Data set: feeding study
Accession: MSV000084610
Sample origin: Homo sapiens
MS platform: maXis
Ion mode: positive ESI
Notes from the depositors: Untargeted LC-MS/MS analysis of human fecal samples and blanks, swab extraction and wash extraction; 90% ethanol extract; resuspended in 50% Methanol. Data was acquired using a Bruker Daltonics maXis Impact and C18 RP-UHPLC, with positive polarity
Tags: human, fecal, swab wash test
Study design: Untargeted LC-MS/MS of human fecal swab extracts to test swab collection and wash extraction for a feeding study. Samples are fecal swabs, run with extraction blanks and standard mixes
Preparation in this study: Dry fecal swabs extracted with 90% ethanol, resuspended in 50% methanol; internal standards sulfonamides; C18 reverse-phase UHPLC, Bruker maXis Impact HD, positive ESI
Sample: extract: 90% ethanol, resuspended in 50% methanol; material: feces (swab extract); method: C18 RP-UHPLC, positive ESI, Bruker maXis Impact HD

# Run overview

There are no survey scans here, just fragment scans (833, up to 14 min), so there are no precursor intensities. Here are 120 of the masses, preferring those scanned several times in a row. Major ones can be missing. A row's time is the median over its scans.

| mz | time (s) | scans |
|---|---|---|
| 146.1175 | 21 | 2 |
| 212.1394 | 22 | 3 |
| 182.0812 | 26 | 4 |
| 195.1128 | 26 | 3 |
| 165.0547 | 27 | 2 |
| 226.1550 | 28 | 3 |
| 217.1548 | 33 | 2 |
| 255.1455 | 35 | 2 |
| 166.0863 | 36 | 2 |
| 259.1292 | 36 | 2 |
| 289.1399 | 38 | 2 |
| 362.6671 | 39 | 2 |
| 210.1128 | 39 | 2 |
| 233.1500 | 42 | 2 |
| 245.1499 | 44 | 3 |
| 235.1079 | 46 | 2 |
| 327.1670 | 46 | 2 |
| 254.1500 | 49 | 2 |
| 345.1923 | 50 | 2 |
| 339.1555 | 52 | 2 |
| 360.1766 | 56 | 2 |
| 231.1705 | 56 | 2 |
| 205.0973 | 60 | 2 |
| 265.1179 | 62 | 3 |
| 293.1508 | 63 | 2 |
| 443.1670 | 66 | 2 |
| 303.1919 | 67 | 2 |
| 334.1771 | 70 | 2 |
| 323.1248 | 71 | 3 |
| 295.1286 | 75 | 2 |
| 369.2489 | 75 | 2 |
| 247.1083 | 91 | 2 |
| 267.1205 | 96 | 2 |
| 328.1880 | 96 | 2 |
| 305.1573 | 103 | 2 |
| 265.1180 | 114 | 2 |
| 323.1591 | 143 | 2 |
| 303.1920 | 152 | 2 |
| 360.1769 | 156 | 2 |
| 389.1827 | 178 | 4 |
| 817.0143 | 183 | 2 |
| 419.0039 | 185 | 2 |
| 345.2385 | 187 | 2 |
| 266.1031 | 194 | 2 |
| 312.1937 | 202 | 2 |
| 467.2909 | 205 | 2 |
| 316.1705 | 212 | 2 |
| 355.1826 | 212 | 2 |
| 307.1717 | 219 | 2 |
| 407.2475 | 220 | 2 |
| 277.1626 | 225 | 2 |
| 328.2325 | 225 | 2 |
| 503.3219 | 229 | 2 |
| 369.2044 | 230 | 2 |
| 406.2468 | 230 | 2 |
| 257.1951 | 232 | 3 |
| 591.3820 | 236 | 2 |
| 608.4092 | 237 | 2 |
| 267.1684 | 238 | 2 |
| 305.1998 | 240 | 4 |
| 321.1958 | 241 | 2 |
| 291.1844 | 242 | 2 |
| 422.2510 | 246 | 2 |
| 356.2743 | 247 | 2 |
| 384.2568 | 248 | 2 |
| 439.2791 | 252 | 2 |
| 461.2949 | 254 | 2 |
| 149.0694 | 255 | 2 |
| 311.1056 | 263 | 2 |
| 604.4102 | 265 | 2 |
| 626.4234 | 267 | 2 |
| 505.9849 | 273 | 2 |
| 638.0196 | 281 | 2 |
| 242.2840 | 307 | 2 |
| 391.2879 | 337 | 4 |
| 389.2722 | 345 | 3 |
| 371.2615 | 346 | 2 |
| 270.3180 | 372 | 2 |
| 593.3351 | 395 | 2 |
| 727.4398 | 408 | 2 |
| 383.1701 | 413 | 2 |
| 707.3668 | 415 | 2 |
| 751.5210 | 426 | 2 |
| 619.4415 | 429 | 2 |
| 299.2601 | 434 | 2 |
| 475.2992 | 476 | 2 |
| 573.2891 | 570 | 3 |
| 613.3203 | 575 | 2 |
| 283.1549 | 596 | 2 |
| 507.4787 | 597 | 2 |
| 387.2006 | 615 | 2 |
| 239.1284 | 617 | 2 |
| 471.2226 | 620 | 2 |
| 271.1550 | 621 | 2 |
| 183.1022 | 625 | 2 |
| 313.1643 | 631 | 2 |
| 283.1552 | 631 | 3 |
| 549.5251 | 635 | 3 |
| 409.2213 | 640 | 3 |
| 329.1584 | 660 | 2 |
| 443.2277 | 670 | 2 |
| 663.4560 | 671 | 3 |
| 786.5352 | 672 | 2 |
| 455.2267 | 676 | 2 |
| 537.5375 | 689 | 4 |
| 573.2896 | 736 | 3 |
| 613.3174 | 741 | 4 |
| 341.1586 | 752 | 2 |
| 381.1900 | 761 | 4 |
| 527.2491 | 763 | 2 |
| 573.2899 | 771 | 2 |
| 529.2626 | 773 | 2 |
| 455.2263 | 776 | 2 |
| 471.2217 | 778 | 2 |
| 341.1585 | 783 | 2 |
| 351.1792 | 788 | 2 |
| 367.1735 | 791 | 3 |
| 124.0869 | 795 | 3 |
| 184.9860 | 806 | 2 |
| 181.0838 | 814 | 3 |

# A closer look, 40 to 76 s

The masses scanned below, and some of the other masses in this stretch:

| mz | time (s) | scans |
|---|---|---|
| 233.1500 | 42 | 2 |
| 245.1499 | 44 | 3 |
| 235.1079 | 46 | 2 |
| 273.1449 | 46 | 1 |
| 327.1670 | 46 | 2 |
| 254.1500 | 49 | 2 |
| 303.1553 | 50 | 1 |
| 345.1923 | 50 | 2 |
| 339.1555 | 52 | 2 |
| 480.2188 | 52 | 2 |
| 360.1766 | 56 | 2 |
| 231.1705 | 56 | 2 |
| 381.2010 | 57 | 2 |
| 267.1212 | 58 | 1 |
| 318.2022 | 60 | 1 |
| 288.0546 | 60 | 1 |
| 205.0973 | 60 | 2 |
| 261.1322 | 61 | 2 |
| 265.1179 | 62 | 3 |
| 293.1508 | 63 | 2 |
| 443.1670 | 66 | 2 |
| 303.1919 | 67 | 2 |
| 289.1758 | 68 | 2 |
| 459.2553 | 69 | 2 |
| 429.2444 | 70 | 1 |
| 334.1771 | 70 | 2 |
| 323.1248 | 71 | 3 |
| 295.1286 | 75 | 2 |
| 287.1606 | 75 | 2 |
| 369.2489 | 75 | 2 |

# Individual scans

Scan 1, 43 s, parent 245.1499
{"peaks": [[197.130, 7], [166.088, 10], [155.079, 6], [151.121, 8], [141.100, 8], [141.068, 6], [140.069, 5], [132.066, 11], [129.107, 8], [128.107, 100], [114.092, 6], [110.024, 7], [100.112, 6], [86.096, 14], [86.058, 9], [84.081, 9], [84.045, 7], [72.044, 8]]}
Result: Tentative composition C11H21N2O4+.
Peak assignments: 197.130 C10H17N2O2+ (loss of CH4O2); 166.088 C9H12NO2+; 132.066 C5H10NO3+; 128.107 C7H14NO+; 114.092 C6H12NO+; 110.024 C5H4NO2+; 100.112 C6H14N+; 86.096 C5H12N+; 86.058 C4H8NO+; 84.081 C5H10N+; 84.045 C4H6NO+; 72.044 C3H6NO+

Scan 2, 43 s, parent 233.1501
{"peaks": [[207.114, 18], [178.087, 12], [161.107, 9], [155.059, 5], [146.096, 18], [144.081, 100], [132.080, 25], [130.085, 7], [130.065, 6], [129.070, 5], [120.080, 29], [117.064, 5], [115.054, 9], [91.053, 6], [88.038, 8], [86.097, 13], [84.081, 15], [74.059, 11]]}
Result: C10H21N2O4+; most likely C10H20N2O4 as [M+H]+. No structure assigned. Class: Carboxylic acids and derivatives.
Peak assignments: 161.107 C10H13N2+; 144.081 C10H10N+; 132.080 C9H10N+; 130.085 C6H12NO2+; 130.065 C9H8N+; 120.080 C8H10N+; 115.054 C9H7+; 91.053 C7H7+; 88.038 C3H6NO2+; 86.097 C5H12N+; 84.081 C5H10N+; 74.059 C3H8NO+

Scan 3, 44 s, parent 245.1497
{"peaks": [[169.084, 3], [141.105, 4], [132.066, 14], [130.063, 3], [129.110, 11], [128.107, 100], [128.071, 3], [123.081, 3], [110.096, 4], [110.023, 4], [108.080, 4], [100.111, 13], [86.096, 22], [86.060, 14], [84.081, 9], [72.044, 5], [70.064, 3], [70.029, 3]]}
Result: C11H21N2O4+; most likely C11H20N2O4 as [M+H]+. No structure assigned.
Peak assignments: 132.066 C5H10NO3+; 128.107 C7H14NO+; 110.096 C7H12N+; 108.080 C7H10N+; 100.111 C6H14N+; 86.096 C5H12N+; 86.060 C4H8NO+; 84.081 C5H10N+; 72.044 C3H6NO+

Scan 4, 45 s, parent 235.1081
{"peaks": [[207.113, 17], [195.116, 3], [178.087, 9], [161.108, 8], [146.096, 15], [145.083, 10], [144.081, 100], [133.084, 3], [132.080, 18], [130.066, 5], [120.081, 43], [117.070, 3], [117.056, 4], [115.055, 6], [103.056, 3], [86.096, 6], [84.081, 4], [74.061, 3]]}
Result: C12H15N2O3+; most likely C12H14N2O3 as [M+H]+. No structure assigned.
Peak assignments: 207.113 C11H15N2O2+ (loss of CO); 178.087 C10H12NO2+ (loss of C2H3NO); 161.108 C10H13N2+ (loss of C2H2O3); 146.096 C10H12N+ (loss of C2H3NO3); 144.081 C10H10N+ (loss of C2H5NO3); 132.080 C9H10N+; 130.066 C9H8N+; 120.081 C8H10N+; 117.056 C5H9O3+; 115.055 C9H7+; 84.081 C5H10N+

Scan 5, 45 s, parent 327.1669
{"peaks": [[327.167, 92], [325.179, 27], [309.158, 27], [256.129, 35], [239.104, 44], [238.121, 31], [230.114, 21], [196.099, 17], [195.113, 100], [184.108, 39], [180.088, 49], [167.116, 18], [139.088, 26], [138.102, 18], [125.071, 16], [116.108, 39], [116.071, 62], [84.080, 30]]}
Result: C14H23N4O5+; most likely C14H22N4O5 as [M+H]+. No structure assigned.
Chance of each structure for C14H22N4O5 [M+H]+: Pro-Asn-Pro, NC(=O)CC(NC(=O)C1CCCN1)C(=O)N1CCCC1C(=O)O 5%; Asn-Pro-Pro, NC(=O)CC(N)C(=O)N1CCCC1C(=O)N1CCCC1C(=O)O 5%; something else 90%
Peak assignments: 327.167 C14H23N4O5+ (precursor); 309.158 C14H21N4O4+ (loss of H2O); 256.129 C11H18N3O4+ (loss of C3H5NO); 239.104 C11H15N2O4+ (loss of C3H8N2O); 230.114 C9H16N3O4+ (loss of C5H7NO); 195.113 C10H15N2O2+; 184.108 C8H14N3O2+; 180.088 C6H14NO5+; 167.116 C9H15N2O+; 139.088 C7H11N2O+; 138.102 C7H12N3+; 125.071 C6H9N2O+; 116.108 C6H14NO+; 116.071 C5H10NO2+; 84.080 C5H10N+

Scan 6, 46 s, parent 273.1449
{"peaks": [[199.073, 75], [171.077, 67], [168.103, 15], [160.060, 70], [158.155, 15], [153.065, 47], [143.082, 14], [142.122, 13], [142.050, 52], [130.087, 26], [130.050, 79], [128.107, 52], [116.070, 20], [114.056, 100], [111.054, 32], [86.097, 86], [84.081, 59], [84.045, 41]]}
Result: Tentative composition C12H21N2O5+.
Peak assignments: 199.073 C8H11N2O4+ (loss of C4H10O); 171.077 C7H11N2O3+; 168.103 C9H14NO2+; 160.060 C6H10NO4+; 158.155 C9H20NO+; 153.065 C7H9N2O2+; 143.082 C6H11N2O2+; 142.122 C8H16NO+; 142.050 C6H8NO3+; 130.087 C6H12NO2+; 130.050 C5H8NO3+; 128.107 C7H14NO+; 116.070 C5H10NO2+; 114.056 C5H8NO2+; 111.054 C5H7N2O+; 86.097 C5H12N+; 84.081 C5H10N+; 84.045 C4H6NO+

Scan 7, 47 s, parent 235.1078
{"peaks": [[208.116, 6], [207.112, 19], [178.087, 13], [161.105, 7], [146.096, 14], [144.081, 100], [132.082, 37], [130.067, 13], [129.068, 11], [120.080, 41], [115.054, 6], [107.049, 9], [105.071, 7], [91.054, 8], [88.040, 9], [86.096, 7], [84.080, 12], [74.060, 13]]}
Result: C12H15N2O3+; most likely C12H14N2O3 as [M+H]+. No structure assigned.
Peak assignments: 207.112 C11H15N2O2+ (loss of CO); 178.087 C10H12NO2+ (loss of C2H3NO); 146.096 C10H12N+ (loss of C2H3NO3); 144.081 C10H10N+ (loss of C2H5NO3); 132.082 C9H10N+; 130.067 C9H8N+; 129.068 C10H9+; 120.080 C8H10N+; 115.054 C9H7+; 107.049 C7H7O+; 105.071 C8H9+; 91.054 C7H7+; 88.040 C3H6NO2+; 84.080 C5H10N+; 74.060 C3H8NO+

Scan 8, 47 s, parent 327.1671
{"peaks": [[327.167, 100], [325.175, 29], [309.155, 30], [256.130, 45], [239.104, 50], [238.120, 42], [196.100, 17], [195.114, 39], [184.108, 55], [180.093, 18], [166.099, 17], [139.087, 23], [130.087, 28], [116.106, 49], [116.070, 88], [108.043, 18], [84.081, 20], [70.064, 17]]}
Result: C14H23N4O5+; most likely C14H22N4O5 as [M+H]+. No structure assigned.
Chance of each structure for C14H22N4O5 [M+H]+: Pro-Asn-Pro, NC(=O)CC(NC(=O)C1CCCN1)C(=O)N1CCCC1C(=O)O 5%; Asn-Pro-Pro, NC(=O)CC(N)C(=O)N1CCCC1C(=O)N1CCCC1C(=O)O 5%; something else 90%
Peak assignments: 327.167 C14H23N4O5+ (precursor); 309.155 C14H21N4O4+ (loss of H2O); 256.130 C11H18N3O4+ (loss of C3H5NO); 239.104 C11H15N2O4+ (loss of C3H8N2O); 238.120 C11H16N3O3+ (loss of C3H7NO2); 195.114 C10H15N2O2+; 184.108 C8H14N3O2+; 166.099 C8H12N3O+; 139.087 C7H11N2O+; 130.087 C6H12NO2+; 116.106 C6H14NO+; 116.070 C5H10NO2+; 84.081 C5H10N+; 70.064 C4H8N+

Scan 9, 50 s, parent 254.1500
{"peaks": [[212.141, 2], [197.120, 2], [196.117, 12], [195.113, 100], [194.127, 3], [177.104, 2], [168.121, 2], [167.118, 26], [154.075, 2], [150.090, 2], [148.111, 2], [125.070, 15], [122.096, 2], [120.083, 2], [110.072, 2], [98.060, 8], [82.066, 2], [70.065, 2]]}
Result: C12H20N3O3+; most likely C12H19N3O3 as [M+H]+. No structure assigned.
Chance of each structure for C12H19N3O3 [M+H]+: CC(=O)NCCCC1NC(=O)C2CCCN2C1=O (in silico) 22%; something else 78%
Peak assignments: 195.113 C10H15N2O2+ (loss of C2H5NO); 167.118 C9H15N2O+ (loss of C3H5NO2); 125.070 C6H9N2O+; 98.060 C5H8NO+

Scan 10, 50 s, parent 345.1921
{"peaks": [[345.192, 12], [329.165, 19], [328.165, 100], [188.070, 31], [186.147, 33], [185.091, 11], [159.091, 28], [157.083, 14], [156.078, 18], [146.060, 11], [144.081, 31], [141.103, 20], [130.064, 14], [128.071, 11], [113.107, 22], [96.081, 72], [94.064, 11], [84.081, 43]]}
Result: C18H25N4O3+; most likely C18H24N4O3 as [M+H]+. No structure assigned. Class: Carboxylic acids and derivatives.
Peak assignments: 345.192 C18H25N4O3+ (precursor); 328.165 C18H22N3O3+ (loss of NH3); 188.070 C11H10NO2+; 185.091 C8H13N2O3+; 159.091 C10H11N2+; 146.060 C9H8NO+; 144.081 C10H10N+; 141.103 C7H13N2O+; 130.064 C9H8N+; 128.071 C6H10NO2+; 113.107 C6H13N2+; 96.081 C6H10N+; 94.064 C6H8N+; 84.081 C5H10N+

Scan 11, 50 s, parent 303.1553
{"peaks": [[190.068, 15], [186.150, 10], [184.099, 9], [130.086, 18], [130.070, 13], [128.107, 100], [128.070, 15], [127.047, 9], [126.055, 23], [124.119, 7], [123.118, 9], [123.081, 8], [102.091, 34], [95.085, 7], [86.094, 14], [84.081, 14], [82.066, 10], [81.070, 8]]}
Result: Tentative composition C13H23N2O6+.
Peak assignments: 186.150 C10H20NO2+; 184.099 C9H14NO3+; 130.086 C6H12NO2+; 128.107 C7H14NO+; 128.070 C6H10NO2+; 126.055 C6H8NO2+; 123.118 C9H15+; 102.091 C5H12NO+; 95.085 C7H11+; 84.081 C5H10N+; 82.066 C5H8N+; 81.070 C6H9+

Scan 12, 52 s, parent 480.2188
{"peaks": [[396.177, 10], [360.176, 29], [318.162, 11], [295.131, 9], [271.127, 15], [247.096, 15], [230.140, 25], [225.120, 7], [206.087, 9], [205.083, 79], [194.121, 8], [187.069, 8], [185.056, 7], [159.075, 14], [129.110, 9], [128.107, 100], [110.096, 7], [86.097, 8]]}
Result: Neutral losses: C6H10O5 to 318.162. By mass alone: 86.097 C5H12N+.

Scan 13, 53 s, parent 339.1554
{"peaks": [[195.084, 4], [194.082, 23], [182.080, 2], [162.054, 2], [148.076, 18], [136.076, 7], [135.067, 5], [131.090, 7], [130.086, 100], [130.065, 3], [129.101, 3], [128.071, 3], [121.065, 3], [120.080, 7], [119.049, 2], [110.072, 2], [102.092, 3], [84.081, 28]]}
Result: C16H23N2O6+; most likely C16H22N2O6 as [M+H]+. No structure assigned.
Peak assignments: 194.082 C10H12NO3+; 148.076 C9H10NO+; 136.076 C8H10NO+; 135.067 C5H11O4+; 130.086 C6H12NO2+; 120.080 C8H10N+; 84.081 C5H10N+

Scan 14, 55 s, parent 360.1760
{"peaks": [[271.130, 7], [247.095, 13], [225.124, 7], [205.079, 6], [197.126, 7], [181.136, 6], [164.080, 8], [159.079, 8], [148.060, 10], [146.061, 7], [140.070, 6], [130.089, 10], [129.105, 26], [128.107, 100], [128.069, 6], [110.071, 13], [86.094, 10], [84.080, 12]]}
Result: C15H26N3O7+; most likely C15H25N3O7 as [M+H]+. No structure assigned. This scan alone may not settle the call.
Peak assignments: 271.130 C12H19N2O5+ (loss of C3H7NO2); 225.124 C11H17N2O3+; 181.136 C10H17N2O+; 159.079 C11H11O+; 148.060 C5H10NO4+; 146.061 C9H8NO+; 140.070 C7H10NO2+; 128.107 C7H14NO+; 128.069 C6H10NO2+; 110.071 C5H8N3+; 84.080 C5H10N+

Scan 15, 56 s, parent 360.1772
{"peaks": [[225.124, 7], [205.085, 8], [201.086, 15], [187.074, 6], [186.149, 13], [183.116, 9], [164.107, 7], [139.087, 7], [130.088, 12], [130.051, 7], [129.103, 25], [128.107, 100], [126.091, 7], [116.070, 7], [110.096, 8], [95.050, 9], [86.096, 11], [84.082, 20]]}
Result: C15H26N3O7+; most likely C15H25N3O7 as [M+H]+. No structure assigned. This scan alone may not settle the call.
Peak assignments: 225.124 C11H17N2O3+; 205.085 C12H13O3+; 201.086 C8H13N2O4+; 187.074 C12H11O2+; 186.149 C10H20NO2+; 183.116 C14H15+; 164.107 C10H14NO+; 139.087 C7H11N2O+; 130.051 C5H8NO3+; 129.103 C6H13N2O+; 128.107 C7H14NO+; 126.091 C7H12NO+; 116.070 C5H10NO2+; 110.096 C7H12N+; 95.050 C6H7O+; 86.096 C5H12N+; 84.082 C5H10N+

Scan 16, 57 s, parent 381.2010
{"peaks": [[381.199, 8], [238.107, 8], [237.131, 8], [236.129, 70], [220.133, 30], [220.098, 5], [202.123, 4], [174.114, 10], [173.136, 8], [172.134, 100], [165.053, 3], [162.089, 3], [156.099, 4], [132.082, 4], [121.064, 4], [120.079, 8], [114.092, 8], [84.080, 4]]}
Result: Ranked ion formulas (unconfirmed): C19H29N2O6+, score 0.11.

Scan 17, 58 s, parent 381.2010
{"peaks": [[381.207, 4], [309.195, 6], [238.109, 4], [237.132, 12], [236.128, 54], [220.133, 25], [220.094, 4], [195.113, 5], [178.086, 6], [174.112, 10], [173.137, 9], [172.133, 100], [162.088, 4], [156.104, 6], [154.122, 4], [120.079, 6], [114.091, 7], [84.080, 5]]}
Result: By mass alone: 156.104 C8H14NO2+. Ranked ion formulas (unconfirmed): C19H29N2O6+, score 0.29.

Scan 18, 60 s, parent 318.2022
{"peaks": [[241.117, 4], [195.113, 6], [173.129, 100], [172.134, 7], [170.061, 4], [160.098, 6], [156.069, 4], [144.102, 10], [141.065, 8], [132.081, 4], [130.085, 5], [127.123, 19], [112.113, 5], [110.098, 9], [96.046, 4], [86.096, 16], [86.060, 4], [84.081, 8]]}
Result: By mass alone: 127.123 C7H15N2+, 112.113 C7H14N+, 110.098 C7H12N+, 86.096 C5H12N+, 84.081 C5H10N+. Commonly read as 86.096 (leucine or isoleucine immonium), though other structures fit. Ranked ion formulas (unconfirmed): C14H28N3O5+, score 0.31.

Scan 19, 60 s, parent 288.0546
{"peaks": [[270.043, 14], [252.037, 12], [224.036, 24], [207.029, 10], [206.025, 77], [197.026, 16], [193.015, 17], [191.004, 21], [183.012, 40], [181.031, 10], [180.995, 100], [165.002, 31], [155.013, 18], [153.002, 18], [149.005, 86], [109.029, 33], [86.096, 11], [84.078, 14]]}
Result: C11H14NO6S+; most likely C11H13NO6S as [M+H]+. No structure assigned.
Peak assignments: 270.043 C11H12NO5S+ (loss of H2O); 224.036 C10H10NO3S+ (loss of CH2O2 + H2O); 206.025 C10H8NO2S+; 197.026 C9H9O3S+ (loss of C2H5NO3); 183.012 C8H7O3S+; 181.031 C9H9O2S+; 180.995 C8H5O3S+; 165.002 C8H5O2S+; 153.002 C7H5O2S+; 149.005 C8H5OS+; 109.029 C6H5O2+

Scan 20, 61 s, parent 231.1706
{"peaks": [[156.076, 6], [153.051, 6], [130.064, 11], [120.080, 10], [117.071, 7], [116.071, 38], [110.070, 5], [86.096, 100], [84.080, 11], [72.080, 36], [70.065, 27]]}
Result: Tentatively H-Ile-Val-OH, CCC(C)C(N)C(=O)NC(C(=O)O)C(C)C or a related isomer (C11H22N2O3, [M+H]+).
Chance of each structure for C11H22N2O3 [M+H]+: H-Ile-Val-OH, CCC(C)C(N)C(=O)NC(C(=O)O)C(C)C 11%; Leucylvaline, CC(C)CC(N)C(=O)NC(C(=O)O)C(C)C 9%; something else 80%
Peak assignments: 120.080 C8H10N+; 117.071 C9H9+; 116.071 C5H10NO2+; 86.096 C5H12N+; 84.080 C5H10N+; 72.080 C4H10N+; 70.065 C4H8N+

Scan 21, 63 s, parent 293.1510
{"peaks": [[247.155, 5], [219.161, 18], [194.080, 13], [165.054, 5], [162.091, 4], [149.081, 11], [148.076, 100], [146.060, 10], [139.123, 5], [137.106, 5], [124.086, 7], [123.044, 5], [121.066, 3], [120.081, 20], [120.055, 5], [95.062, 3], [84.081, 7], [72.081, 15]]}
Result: By mass alone: 84.081 C5H10N+, 72.081 C4H10N+. Ranked ion formulas (unconfirmed): C15H21N2O4+, score 0.37. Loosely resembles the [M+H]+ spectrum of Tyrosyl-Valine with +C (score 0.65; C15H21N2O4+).

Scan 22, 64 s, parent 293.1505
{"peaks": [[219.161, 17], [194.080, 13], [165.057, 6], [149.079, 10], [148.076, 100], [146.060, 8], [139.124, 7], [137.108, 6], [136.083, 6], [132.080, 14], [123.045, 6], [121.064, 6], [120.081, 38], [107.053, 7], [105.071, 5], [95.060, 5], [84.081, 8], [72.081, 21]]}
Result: By mass alone: 139.124 C8H15N2+, 84.081 C5H10N+, 72.081 C4H10N+. Ranked ion formulas (unconfirmed): C15H21N2O4+, score 0.44. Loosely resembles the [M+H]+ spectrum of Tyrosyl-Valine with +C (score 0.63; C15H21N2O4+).

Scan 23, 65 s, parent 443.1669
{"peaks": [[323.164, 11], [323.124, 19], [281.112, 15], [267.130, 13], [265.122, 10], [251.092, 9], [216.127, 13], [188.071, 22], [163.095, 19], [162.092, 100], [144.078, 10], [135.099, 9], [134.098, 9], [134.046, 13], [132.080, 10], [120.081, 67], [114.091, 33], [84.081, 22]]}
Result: Neutral losses: C6H10O5 to 281.112. By mass alone: 84.081 C5H10N+. Commonly read as 84.081 (lysine or pipecolate immonium), though other structures fit. Ranked ion formulas (unconfirmed): C19H27N2O10+, score 0.09.

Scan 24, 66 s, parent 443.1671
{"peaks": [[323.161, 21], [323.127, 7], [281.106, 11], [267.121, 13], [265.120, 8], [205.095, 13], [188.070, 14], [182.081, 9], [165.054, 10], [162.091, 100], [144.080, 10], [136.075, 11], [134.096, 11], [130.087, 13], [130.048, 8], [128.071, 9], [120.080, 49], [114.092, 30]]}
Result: Ranked ion formulas (unconfirmed): C19H27N2O10+, score 0.14.

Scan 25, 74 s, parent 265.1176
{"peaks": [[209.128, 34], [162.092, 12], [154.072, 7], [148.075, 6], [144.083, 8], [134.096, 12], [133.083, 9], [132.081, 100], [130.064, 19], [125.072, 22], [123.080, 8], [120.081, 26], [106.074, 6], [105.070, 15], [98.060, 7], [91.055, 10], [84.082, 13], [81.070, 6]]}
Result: By mass alone: 84.082 C5H10N+. Ranked ion formulas (unconfirmed): C13H17N2O4+, score 0.33.

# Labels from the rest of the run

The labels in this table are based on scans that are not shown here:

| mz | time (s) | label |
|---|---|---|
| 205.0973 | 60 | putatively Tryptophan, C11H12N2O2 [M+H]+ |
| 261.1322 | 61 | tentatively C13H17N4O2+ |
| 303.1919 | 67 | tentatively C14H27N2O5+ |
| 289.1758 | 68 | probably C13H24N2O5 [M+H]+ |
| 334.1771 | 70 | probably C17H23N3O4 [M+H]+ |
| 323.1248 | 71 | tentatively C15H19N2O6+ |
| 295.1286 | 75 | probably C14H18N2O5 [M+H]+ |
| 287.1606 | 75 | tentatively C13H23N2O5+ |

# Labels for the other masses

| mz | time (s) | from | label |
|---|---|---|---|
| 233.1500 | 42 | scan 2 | probably C10H20N2O4 [M+H]+ |
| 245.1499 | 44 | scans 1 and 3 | probably C11H20N2O4 [M+H]+ |
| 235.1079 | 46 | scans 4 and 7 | probably C12H14N2O3 [M+H]+ |
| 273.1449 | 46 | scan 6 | tentatively C12H21N2O5+ |
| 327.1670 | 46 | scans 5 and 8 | probably C14H22N4O5 [M+H]+ |
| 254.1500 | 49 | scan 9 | probably C12H19N3O3 [M+H]+ |
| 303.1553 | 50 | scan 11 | tentatively C13H23N2O6+ |
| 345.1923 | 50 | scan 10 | probably C18H24N4O3 [M+H]+ |
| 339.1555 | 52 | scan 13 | probably C16H22N2O6 [M+H]+ |
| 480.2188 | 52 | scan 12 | unknown |
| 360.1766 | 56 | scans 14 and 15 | probably C15H25N3O7 [M+H]+ |
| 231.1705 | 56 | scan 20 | tentatively H-Ile-Val-OH or an isomer, C11H22N2O3 [M+H]+ |
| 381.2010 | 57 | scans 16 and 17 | unknown |
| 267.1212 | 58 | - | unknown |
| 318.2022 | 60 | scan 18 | unknown |
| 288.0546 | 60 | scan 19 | probably C11H13NO6S [M+H]+ |
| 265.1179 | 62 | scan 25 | unknown |
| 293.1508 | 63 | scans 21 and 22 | unknown |
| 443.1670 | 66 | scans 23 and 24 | unknown |
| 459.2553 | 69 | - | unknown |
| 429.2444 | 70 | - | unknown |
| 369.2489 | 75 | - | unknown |